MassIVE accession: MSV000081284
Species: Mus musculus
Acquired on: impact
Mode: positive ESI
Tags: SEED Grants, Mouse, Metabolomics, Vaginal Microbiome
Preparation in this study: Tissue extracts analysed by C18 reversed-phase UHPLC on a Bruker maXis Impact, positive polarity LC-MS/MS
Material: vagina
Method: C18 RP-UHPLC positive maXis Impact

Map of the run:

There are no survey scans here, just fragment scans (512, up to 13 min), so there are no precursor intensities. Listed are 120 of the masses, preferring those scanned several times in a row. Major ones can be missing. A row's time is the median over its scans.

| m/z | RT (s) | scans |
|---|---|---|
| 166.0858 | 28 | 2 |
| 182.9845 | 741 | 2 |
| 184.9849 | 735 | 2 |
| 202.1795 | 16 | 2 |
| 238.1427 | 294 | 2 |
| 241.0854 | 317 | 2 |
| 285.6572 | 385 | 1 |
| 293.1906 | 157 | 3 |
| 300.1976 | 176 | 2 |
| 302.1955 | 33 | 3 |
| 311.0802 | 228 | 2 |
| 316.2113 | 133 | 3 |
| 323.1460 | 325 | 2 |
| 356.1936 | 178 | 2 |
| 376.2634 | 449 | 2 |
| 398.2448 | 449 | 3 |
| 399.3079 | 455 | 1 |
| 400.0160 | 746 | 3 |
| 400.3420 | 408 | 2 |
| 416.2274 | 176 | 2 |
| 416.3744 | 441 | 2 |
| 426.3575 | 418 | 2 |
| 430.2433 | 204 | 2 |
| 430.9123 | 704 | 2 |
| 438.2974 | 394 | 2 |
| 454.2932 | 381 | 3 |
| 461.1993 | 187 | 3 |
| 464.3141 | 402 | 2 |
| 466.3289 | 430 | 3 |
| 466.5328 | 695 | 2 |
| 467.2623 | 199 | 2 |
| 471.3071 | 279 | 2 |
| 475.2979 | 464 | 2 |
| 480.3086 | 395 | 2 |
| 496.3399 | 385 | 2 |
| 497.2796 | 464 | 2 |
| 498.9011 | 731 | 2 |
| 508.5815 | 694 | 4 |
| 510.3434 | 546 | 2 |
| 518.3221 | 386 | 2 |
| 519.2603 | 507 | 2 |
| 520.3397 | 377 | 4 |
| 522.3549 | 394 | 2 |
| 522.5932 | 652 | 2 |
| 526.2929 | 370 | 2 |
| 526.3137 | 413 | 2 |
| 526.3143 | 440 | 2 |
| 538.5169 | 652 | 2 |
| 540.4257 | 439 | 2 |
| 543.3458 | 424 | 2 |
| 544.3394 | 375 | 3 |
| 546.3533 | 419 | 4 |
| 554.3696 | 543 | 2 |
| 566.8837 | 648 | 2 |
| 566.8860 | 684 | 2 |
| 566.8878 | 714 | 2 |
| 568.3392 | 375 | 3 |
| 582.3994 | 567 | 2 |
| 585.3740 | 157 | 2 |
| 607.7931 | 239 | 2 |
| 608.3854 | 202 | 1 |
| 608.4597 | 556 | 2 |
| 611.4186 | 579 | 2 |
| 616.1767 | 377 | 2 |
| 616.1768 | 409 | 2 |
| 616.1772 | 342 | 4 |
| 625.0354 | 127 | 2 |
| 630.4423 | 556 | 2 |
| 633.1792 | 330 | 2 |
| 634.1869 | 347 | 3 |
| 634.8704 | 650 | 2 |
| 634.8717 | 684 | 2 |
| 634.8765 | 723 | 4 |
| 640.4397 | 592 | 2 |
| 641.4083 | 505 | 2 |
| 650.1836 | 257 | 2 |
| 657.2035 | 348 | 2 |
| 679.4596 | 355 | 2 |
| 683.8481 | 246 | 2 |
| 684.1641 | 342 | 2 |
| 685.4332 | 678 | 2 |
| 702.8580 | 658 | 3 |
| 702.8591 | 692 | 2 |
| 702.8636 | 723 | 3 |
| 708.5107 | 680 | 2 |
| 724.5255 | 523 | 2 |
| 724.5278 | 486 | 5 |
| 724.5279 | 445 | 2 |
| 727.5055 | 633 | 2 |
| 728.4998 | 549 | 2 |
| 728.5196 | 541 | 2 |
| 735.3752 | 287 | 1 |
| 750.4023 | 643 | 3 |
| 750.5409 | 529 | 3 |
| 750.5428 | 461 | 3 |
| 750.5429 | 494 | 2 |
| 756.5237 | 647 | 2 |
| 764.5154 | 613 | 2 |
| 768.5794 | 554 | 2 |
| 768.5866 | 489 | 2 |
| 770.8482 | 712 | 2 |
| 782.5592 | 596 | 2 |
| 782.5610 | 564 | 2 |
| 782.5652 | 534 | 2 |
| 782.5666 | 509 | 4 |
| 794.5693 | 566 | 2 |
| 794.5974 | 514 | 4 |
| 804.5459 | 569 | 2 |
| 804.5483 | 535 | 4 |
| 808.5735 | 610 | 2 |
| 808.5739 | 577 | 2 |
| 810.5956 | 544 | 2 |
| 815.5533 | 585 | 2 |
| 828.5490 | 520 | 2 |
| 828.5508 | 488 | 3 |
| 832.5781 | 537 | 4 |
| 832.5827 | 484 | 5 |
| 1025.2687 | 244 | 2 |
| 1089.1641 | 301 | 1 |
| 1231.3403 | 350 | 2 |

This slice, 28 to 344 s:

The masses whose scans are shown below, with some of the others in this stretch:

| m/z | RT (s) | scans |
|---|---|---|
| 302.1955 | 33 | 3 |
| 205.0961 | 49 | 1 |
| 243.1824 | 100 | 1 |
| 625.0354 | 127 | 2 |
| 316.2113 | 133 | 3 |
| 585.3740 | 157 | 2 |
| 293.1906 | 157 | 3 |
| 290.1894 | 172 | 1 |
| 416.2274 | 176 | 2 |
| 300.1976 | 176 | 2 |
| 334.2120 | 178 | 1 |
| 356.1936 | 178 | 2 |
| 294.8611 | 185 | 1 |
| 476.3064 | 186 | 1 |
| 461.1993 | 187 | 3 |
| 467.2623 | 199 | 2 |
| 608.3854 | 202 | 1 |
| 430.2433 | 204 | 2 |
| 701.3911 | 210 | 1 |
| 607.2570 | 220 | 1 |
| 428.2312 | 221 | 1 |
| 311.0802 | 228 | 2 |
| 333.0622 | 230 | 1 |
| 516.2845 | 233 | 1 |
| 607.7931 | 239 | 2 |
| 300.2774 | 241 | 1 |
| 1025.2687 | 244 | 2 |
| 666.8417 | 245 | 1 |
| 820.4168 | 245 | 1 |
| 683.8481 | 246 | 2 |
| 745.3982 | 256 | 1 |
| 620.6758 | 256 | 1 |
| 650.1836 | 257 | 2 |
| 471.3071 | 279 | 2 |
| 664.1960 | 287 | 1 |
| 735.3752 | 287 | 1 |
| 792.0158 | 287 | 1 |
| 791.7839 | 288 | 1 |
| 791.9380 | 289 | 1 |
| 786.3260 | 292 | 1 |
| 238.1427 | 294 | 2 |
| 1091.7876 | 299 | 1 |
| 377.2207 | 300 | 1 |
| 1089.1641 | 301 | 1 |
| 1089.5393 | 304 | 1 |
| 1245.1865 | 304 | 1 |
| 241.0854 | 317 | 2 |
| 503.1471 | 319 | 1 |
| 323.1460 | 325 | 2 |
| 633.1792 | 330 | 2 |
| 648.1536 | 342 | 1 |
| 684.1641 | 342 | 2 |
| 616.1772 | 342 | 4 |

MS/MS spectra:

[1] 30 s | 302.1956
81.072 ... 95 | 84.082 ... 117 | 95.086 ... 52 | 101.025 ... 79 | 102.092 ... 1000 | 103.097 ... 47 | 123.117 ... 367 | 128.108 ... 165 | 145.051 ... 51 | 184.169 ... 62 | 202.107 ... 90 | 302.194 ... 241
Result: Tentatively CC1(C)CC(OC(=O)CCC(=O)O)CC(C)(C)N1CCO (C15H27NO5, [M+H]+).
Chance of each structure for C15H27NO5 [M+H]+: CC1(C)CC(OC(=O)CCC(=O)O)CC(C)(C)N1CCO (0.64) | CC1(C)CC(O)CC(C)(C)N1CCOC(=O)CCC(=O)O (0.05) | CCON1C(C)(C)CC(OC(=O)CCC(=O)O)CC1(C)C (0.04) | CC(O)N1C(C)(C)CC(OC(=O)CCC(=O)O)CC1(C)C (0.03) | other (0.24)
Peaks: 95.086: C7H11+ | 102.092: C5H12NO+ | 123.117: C9H15+ loss of C6H13NO5 | 145.051: C6H9O4+ loss of C9H19NO | 184.169: C11H22NO+ loss of C4H6O4 | 202.107: C9H16NO4+ loss of C6H12O | 302.194: precursor

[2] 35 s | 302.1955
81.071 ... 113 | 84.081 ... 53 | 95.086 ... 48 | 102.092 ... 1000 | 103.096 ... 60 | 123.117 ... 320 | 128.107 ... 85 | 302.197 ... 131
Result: Tentatively CC1(C)CC(OC(=O)CCC(=O)O)CC(C)(C)N1CCO (C15H27NO5, [M+H]+).
Chance of each structure for C15H27NO5 [M+H]+: CC1(C)CC(OC(=O)CCC(=O)O)CC(C)(C)N1CCO (0.65) | CC1(C)CC(O)CC(C)(C)N1CCOC(=O)CCC(=O)O (0.05) | CCON1C(C)(C)CC(OC(=O)CCC(=O)O)CC1(C)C (0.04) | CC(O)N1C(C)(C)CC(OC(=O)CCC(=O)O)CC1(C)C (0.03) | other (0.23)
Peaks: 84.081: C5H10N+ | 95.086: C7H11+ | 102.092: C5H12NO+ | 123.117: C9H15+ loss of C6H13NO5 | 128.107: C7H14NO+ loss of C8H14O4 | 302.197: precursor

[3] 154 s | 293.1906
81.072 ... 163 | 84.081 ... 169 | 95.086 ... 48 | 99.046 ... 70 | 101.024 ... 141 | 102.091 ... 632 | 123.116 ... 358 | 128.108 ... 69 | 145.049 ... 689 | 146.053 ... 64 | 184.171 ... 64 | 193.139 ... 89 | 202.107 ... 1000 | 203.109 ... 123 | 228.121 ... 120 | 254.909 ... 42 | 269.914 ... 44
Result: Small ions: 128.108 C7H14NO+, 84.081 C5H10N+. No formula scored well. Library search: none.

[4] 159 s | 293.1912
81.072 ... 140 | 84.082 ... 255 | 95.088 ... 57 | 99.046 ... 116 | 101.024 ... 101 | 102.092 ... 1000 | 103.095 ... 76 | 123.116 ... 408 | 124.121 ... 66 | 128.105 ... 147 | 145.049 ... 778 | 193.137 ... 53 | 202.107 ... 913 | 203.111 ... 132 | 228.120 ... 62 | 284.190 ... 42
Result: Small ions: 123.116 C9H15+, 102.092 C5H12NO+, 84.082 C5H10N+. No formula scored well. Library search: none.

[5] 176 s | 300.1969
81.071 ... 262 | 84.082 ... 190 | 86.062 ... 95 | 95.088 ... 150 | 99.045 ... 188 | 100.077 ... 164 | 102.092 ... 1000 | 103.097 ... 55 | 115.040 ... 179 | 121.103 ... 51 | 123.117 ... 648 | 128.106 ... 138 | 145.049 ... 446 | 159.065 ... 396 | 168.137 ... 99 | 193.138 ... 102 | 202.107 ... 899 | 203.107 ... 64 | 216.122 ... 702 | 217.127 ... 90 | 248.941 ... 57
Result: Likely magnesium adduct ion: MgC12H31NO4Na+.

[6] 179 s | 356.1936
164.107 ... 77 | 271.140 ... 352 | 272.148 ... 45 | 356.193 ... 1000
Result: Ion C18H27N3NaO3+, likely [M+Na]+ of C18H27N3O3; structure open. Another ion of the same compound would help confirm this.
Peaks: 164.107: C10H14NO+ loss of C8H13N2NaO2 | 271.140: C14H20N2NaO2+ loss of C4H7NO | 272.148: C14H21N2NaO2+• | 356.193: precursor

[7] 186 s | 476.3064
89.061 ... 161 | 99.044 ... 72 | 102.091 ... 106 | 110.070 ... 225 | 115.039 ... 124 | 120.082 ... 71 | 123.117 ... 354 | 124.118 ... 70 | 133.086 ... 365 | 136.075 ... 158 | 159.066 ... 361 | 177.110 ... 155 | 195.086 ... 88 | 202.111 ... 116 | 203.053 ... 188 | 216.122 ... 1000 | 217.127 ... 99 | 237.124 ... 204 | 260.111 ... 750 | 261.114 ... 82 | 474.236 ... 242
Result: Ion formula C20H46NO11+; adduct and structure open. Likely class: Organooxygen compounds.
Peaks: 89.061: C4H9O2+ | 99.044: C5H7O2+ | 115.039: C5H7O3+ | 123.117: C9H15+ | 133.086: C6H13O3+ | 159.066: C7H11O4+ | 195.086: C7H15O6+ | 216.122: C10H18NO4+

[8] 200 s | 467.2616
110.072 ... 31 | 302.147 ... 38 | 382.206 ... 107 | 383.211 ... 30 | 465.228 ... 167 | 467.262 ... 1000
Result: Tentative composition C24H36N4NaO4+. This scan alone may not settle the call.

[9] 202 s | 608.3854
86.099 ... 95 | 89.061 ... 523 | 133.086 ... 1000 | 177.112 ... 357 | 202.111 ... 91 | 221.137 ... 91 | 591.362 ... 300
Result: HO-PEG13-OH, OCCOCCOCCOCCOCCOCCOCCOCCOCCOCCOCCOCCOCCO; C26H54O14, [M+NH4]+. No standard was run. Likely class: Organooxygen compounds.
Chance of each structure for C26H54O14 [M+NH4]+: HO-PEG13-OH, OCCOCCOCCOCCOCCOCCOCCOCCOCCOCCOCCOCCOCCO (0.92) | other (0.08)
Peaks: 133.086: C6H13O3+ | 177.112: C8H17O4+ | 591.362: C26H55O14+ loss of NH3

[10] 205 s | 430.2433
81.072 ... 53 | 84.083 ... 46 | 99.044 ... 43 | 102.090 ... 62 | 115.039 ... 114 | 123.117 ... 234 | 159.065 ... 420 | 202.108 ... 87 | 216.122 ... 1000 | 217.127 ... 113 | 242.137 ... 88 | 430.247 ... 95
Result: [M+H]+ of C21H35NO8, probably COC(=O)CCC(=O)OCCN1C(C)(C)CC(OC(=O)CCC(=O)OC)CC1(C)C. Likely class: Carboxylic acids and derivatives.
Chance of each structure for C21H35NO8 [M+H]+: COC(=O)CCC(=O)OCCN1C(C)(C)CC(OC(=O)CCC(=O)OC)CC1(C)C (0.78) | other (0.22)
Peaks: 99.044: C5H7O2+ | 115.039: C5H7O3+ | 123.117: C9H15+ | 159.065: C7H11O4+ | 202.108: C9H16NO4+ | 216.122: C10H18NO4+ | 430.247: precursor

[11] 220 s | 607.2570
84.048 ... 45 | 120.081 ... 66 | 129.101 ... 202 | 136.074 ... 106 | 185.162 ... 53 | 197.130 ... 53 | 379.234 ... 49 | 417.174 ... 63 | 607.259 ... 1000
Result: Tentative composition C30H38F3N4O4S+. This scan alone may not settle the call.
Chance of each structure for C30H37F3N4O4S [M+H]+: C=CS(=O)(=O)NCC1CCN(C(=O)c2ccc(C(CC3CCCNC3)C(=O)NCc3ccc(C(F)(F)F)cc3)cc2)C1 (0.14) | other (0.86)
Peaks: 129.101: C6H13N2O+ | 136.074: C6H8N4+• | 197.130: C7H18FN2O3+ | 607.259: precursor

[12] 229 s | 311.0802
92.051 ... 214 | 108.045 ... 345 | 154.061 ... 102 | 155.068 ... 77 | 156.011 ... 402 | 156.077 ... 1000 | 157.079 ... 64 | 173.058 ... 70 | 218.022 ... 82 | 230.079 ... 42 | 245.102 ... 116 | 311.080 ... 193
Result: [M+H]+ of C12H14N4O4S, probably Sulfadimethoxine, COc1cc(NS(=O)(=O)c2ccc(N)cc2)nc(OC)n1. Likely class: Benzene and substituted derivatives.
Chance of each structure for C12H14N4O4S [M+H]+: Sulfadimethoxine, COc1cc(NS(=O)(=O)c2ccc(N)cc2)nc(OC)n1 (0.79) | sulphamoprine, COc1cc(OC)nc(NS(=O)(=O)c2ccc(N)cc2)n1 (0.09) | Sulfadoxine, COc1ncnc(NS(=O)(=O)c2ccc(N)cc2)c1OC (0.05) | other (0.07)
Peaks: 108.045: C6H6NO+ | 154.061: C6H8N3O2+ loss of C6H7NO2S | 156.011: C6H6NO2S+ loss of C6H9N3O2 | 156.077: C6H10N3O2+ loss of C6H5NO2S | 218.022: C6H8N3O4S+ loss of C6H7N | 245.102: C12H13N4O2+ loss of H2O2S | 311.080: precursor

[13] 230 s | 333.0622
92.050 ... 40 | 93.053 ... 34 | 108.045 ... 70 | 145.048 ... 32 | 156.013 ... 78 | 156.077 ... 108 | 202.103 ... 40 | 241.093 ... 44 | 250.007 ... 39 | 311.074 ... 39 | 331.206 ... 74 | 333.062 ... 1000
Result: Comes out with scan 12, and together they fit one molecule, C12H14N4O4S, as [M+H]+ there and [M+Na]+ here. Sulfadimethoxine, COc1cc(NS(=O)(=O)c2ccc(N)cc2)nc(OC)n1; C12H14N4O4S, [M+Na]+. No standard was run.
Chance of each structure for C12H14N4O4S [M+Na]+: Sulfadimethoxine, COc1cc(NS(=O)(=O)c2ccc(N)cc2)nc(OC)n1 (0.94) | other (0.06)
Peaks: 92.050: C6H6N+ | 108.045: C6H6NO+ | 156.077: C6H10N3O2+ loss of C6H4NNaO2S | 333.062: precursor

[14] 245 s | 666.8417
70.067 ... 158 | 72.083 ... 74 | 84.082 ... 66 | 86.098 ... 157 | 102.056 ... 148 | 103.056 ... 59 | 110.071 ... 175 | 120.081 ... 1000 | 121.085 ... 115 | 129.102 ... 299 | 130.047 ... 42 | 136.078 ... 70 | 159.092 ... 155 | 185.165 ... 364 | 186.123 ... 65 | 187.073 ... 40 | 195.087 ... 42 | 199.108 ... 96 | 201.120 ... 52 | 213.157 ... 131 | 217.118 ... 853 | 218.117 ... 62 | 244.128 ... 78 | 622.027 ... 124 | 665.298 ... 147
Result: Small ions: 159.092 C10H11N2+, 120.081 C8H10N+, 102.056 C4H8NO2+. No formula scored well. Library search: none.

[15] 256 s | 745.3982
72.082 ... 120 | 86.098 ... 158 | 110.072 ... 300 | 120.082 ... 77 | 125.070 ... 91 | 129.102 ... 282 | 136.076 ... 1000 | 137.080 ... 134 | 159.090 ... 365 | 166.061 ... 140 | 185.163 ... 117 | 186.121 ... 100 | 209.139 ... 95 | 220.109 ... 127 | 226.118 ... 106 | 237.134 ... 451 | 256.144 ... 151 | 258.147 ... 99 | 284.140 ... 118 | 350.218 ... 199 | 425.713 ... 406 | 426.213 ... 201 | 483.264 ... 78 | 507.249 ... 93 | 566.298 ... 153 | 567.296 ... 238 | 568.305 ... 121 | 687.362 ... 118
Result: Small ions: 120.082 C8H10N+. No formula scored well. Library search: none.

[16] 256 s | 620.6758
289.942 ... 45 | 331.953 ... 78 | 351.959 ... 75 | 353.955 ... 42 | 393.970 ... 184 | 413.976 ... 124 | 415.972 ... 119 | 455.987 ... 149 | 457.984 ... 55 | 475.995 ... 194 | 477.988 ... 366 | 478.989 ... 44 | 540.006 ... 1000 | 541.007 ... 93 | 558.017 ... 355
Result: Likely inorganic or metal-containing ion.

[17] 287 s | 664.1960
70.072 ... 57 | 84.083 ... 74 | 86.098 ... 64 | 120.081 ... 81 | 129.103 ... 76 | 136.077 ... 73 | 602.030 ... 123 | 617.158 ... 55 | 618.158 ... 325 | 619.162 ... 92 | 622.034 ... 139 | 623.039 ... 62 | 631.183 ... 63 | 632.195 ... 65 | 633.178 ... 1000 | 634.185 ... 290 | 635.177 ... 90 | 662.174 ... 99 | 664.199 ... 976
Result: Losses from the precursor: CH2O to 634.185, C2H6O to 618.158. Small ions: 120.081 C8H10N+. No formula scored well. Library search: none.

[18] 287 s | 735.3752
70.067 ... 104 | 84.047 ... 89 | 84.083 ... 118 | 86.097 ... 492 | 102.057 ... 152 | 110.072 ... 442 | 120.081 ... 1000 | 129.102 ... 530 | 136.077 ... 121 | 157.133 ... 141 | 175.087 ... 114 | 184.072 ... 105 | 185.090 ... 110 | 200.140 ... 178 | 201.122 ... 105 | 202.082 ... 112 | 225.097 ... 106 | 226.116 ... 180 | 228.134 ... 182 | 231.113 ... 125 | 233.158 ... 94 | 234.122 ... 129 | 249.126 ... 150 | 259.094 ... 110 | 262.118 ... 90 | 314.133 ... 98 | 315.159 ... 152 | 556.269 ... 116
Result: Small ions: 136.077 C8H10NO+, 120.081 C8H10N+, 86.097 C5H12N+. No formula scored well. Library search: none.

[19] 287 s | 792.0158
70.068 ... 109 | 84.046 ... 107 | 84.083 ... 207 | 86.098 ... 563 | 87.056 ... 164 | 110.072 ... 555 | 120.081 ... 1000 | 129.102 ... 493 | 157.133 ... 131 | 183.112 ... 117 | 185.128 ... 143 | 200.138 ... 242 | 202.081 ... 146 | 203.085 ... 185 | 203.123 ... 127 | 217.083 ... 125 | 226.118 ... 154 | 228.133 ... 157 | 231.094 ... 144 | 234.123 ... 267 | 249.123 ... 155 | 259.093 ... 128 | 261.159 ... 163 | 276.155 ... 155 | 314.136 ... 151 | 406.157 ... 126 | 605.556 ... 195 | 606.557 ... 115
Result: Small ions: 120.081 C8H10N+, 87.056 C3H7N2O+. No formula scored well. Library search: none.

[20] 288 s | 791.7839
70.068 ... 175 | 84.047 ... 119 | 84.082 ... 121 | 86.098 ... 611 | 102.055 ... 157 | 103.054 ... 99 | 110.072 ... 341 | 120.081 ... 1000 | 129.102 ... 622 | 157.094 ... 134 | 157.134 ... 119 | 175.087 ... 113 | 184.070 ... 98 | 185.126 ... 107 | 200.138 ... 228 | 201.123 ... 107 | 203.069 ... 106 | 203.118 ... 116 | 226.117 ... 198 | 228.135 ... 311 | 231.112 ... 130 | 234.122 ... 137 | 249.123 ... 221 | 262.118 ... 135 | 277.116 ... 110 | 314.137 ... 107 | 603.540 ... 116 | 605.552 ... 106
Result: Small ions: 120.081 C8H10N+, 103.054 C8H7+, 102.055 C4H8NO2+, 84.082 C5H10N+. No formula scored well. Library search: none.

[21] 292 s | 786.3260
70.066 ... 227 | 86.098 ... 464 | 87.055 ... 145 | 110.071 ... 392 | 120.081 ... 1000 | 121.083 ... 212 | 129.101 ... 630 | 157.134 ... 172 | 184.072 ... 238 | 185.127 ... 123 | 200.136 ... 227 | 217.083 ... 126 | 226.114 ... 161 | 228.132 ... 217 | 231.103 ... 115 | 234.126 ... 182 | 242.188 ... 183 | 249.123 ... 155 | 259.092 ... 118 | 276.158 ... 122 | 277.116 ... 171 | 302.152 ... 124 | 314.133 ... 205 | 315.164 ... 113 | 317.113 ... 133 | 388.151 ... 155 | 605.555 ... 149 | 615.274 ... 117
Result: Small ions: 157.134 C8H17N2O+, 120.081 C8H10N+, 87.055 C3H7N2O+. No formula scored well. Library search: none.

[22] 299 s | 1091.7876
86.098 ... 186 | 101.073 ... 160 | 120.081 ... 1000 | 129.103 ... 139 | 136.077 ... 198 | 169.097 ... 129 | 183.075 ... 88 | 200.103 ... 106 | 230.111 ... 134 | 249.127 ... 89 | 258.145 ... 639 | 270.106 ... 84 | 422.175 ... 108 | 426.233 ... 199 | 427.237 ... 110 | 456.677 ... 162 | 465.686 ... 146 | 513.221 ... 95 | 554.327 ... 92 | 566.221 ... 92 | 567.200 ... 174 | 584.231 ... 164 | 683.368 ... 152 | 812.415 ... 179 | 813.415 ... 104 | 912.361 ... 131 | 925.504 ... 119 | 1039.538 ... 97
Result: Small ions: 136.077 C8H10NO+, 129.103 C6H13N2O+, 120.081 C8H10N+, 86.098 C5H12N+. No formula scored well. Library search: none.

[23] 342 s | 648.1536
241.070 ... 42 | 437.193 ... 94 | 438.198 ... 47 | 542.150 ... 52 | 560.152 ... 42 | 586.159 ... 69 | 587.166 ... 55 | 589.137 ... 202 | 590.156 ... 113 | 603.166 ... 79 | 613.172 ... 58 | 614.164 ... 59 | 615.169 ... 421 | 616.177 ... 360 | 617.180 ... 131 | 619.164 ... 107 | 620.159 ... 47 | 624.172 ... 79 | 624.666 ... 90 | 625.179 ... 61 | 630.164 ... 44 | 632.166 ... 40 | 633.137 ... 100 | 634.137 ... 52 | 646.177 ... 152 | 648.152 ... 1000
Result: Losses from the precursor: CO to 620.159, H2S to 614.164. No formula scored well. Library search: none.

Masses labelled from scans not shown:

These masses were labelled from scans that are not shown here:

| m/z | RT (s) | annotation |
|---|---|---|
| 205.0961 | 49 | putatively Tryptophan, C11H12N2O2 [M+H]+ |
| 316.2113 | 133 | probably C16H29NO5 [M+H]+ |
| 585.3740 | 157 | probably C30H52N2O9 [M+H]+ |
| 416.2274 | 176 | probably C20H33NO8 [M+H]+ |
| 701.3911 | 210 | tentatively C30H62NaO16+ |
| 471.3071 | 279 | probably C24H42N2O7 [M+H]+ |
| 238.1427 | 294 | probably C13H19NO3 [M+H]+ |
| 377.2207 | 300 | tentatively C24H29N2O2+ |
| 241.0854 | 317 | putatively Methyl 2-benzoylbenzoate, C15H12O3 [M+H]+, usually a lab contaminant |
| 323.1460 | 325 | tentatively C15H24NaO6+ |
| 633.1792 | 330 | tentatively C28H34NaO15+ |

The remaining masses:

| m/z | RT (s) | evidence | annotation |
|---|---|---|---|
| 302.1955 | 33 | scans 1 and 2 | tentatively CC1(C)CC(OC(=O)CCC(=O)O)CC(C)(C)N1CCO, C15H27NO5 [M+H]+, usually a lab contaminant |
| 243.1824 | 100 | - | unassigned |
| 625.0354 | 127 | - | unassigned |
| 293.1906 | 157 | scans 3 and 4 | unassigned |
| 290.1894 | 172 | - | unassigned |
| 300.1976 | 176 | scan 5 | probably a magnesium adduct ion |
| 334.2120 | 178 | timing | probably [M+H]+ of the molecule that gives 356.1936 (C18H27N3O3) |
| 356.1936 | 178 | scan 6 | probably C18H27N3O3 [M+Na]+ |
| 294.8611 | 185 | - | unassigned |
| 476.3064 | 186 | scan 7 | C20H46NO11+ |
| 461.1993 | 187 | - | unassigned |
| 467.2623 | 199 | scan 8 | tentatively C24H36N4NaO4+ |
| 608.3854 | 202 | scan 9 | HO-PEG13-OH, C26H54O14 [M+NH4]+, usually a lab contaminant |
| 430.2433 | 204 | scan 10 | likely COC(=O)CCC(=O)OCCN1C(C)(C)CC(OC(=O)CCC(=O)OC)CC1(C)C, C21H35NO8 [M+H]+, usually a lab contaminant |
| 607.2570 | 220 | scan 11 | tentatively C30H38F3N4O4S+ |
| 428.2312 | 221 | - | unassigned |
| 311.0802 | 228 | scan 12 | likely Sulfadimethoxine, C12H14N4O4S [M+H]+, often an added standard |
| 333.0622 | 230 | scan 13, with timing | probably [M+Na]+ of the molecule that gives 311.0802 (likely Sulfadimethoxine), often an added standard |
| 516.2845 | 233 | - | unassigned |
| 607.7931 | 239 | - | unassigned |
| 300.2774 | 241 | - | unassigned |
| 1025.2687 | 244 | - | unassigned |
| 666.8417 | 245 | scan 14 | unassigned |
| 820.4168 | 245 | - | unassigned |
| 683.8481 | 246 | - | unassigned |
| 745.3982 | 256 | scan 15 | unassigned |
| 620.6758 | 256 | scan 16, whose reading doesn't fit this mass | unassigned |
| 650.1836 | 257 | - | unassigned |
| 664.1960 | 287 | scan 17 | unassigned |
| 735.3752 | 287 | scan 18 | unassigned |
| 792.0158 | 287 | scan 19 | unassigned |
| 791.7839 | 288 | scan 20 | unassigned |
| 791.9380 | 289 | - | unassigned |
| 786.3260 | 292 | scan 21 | unassigned |
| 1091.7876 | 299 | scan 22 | unassigned |
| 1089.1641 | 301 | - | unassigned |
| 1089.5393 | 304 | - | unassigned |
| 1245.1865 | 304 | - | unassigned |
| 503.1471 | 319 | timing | probably [2M+Na]+ of the molecule that gives 241.0854 (putatively Methyl 2-benzoylbenzoate), usually a lab contaminant |
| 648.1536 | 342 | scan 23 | unassigned |
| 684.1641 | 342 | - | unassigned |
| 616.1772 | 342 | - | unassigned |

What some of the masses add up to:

- At 178 s, 2 masses probably come from one molecule, C18H27N3O3: 356.1936 [M+Na]+ and 334.2120 [M+H]+.
- At 228 s, 2 masses probably come from one molecule, likely Sulfadimethoxine (C12H14N4O4S), often an added standard: 311.0802 [M+H]+ and 333.0622 [M+Na]+.
- At 317 s, 2 masses probably come from one molecule, putatively Methyl 2-benzoylbenzoate (C15H12O3), usually a lab contaminant: 241.0854 [M+H]+ and 503.1471 [2M+Na]+.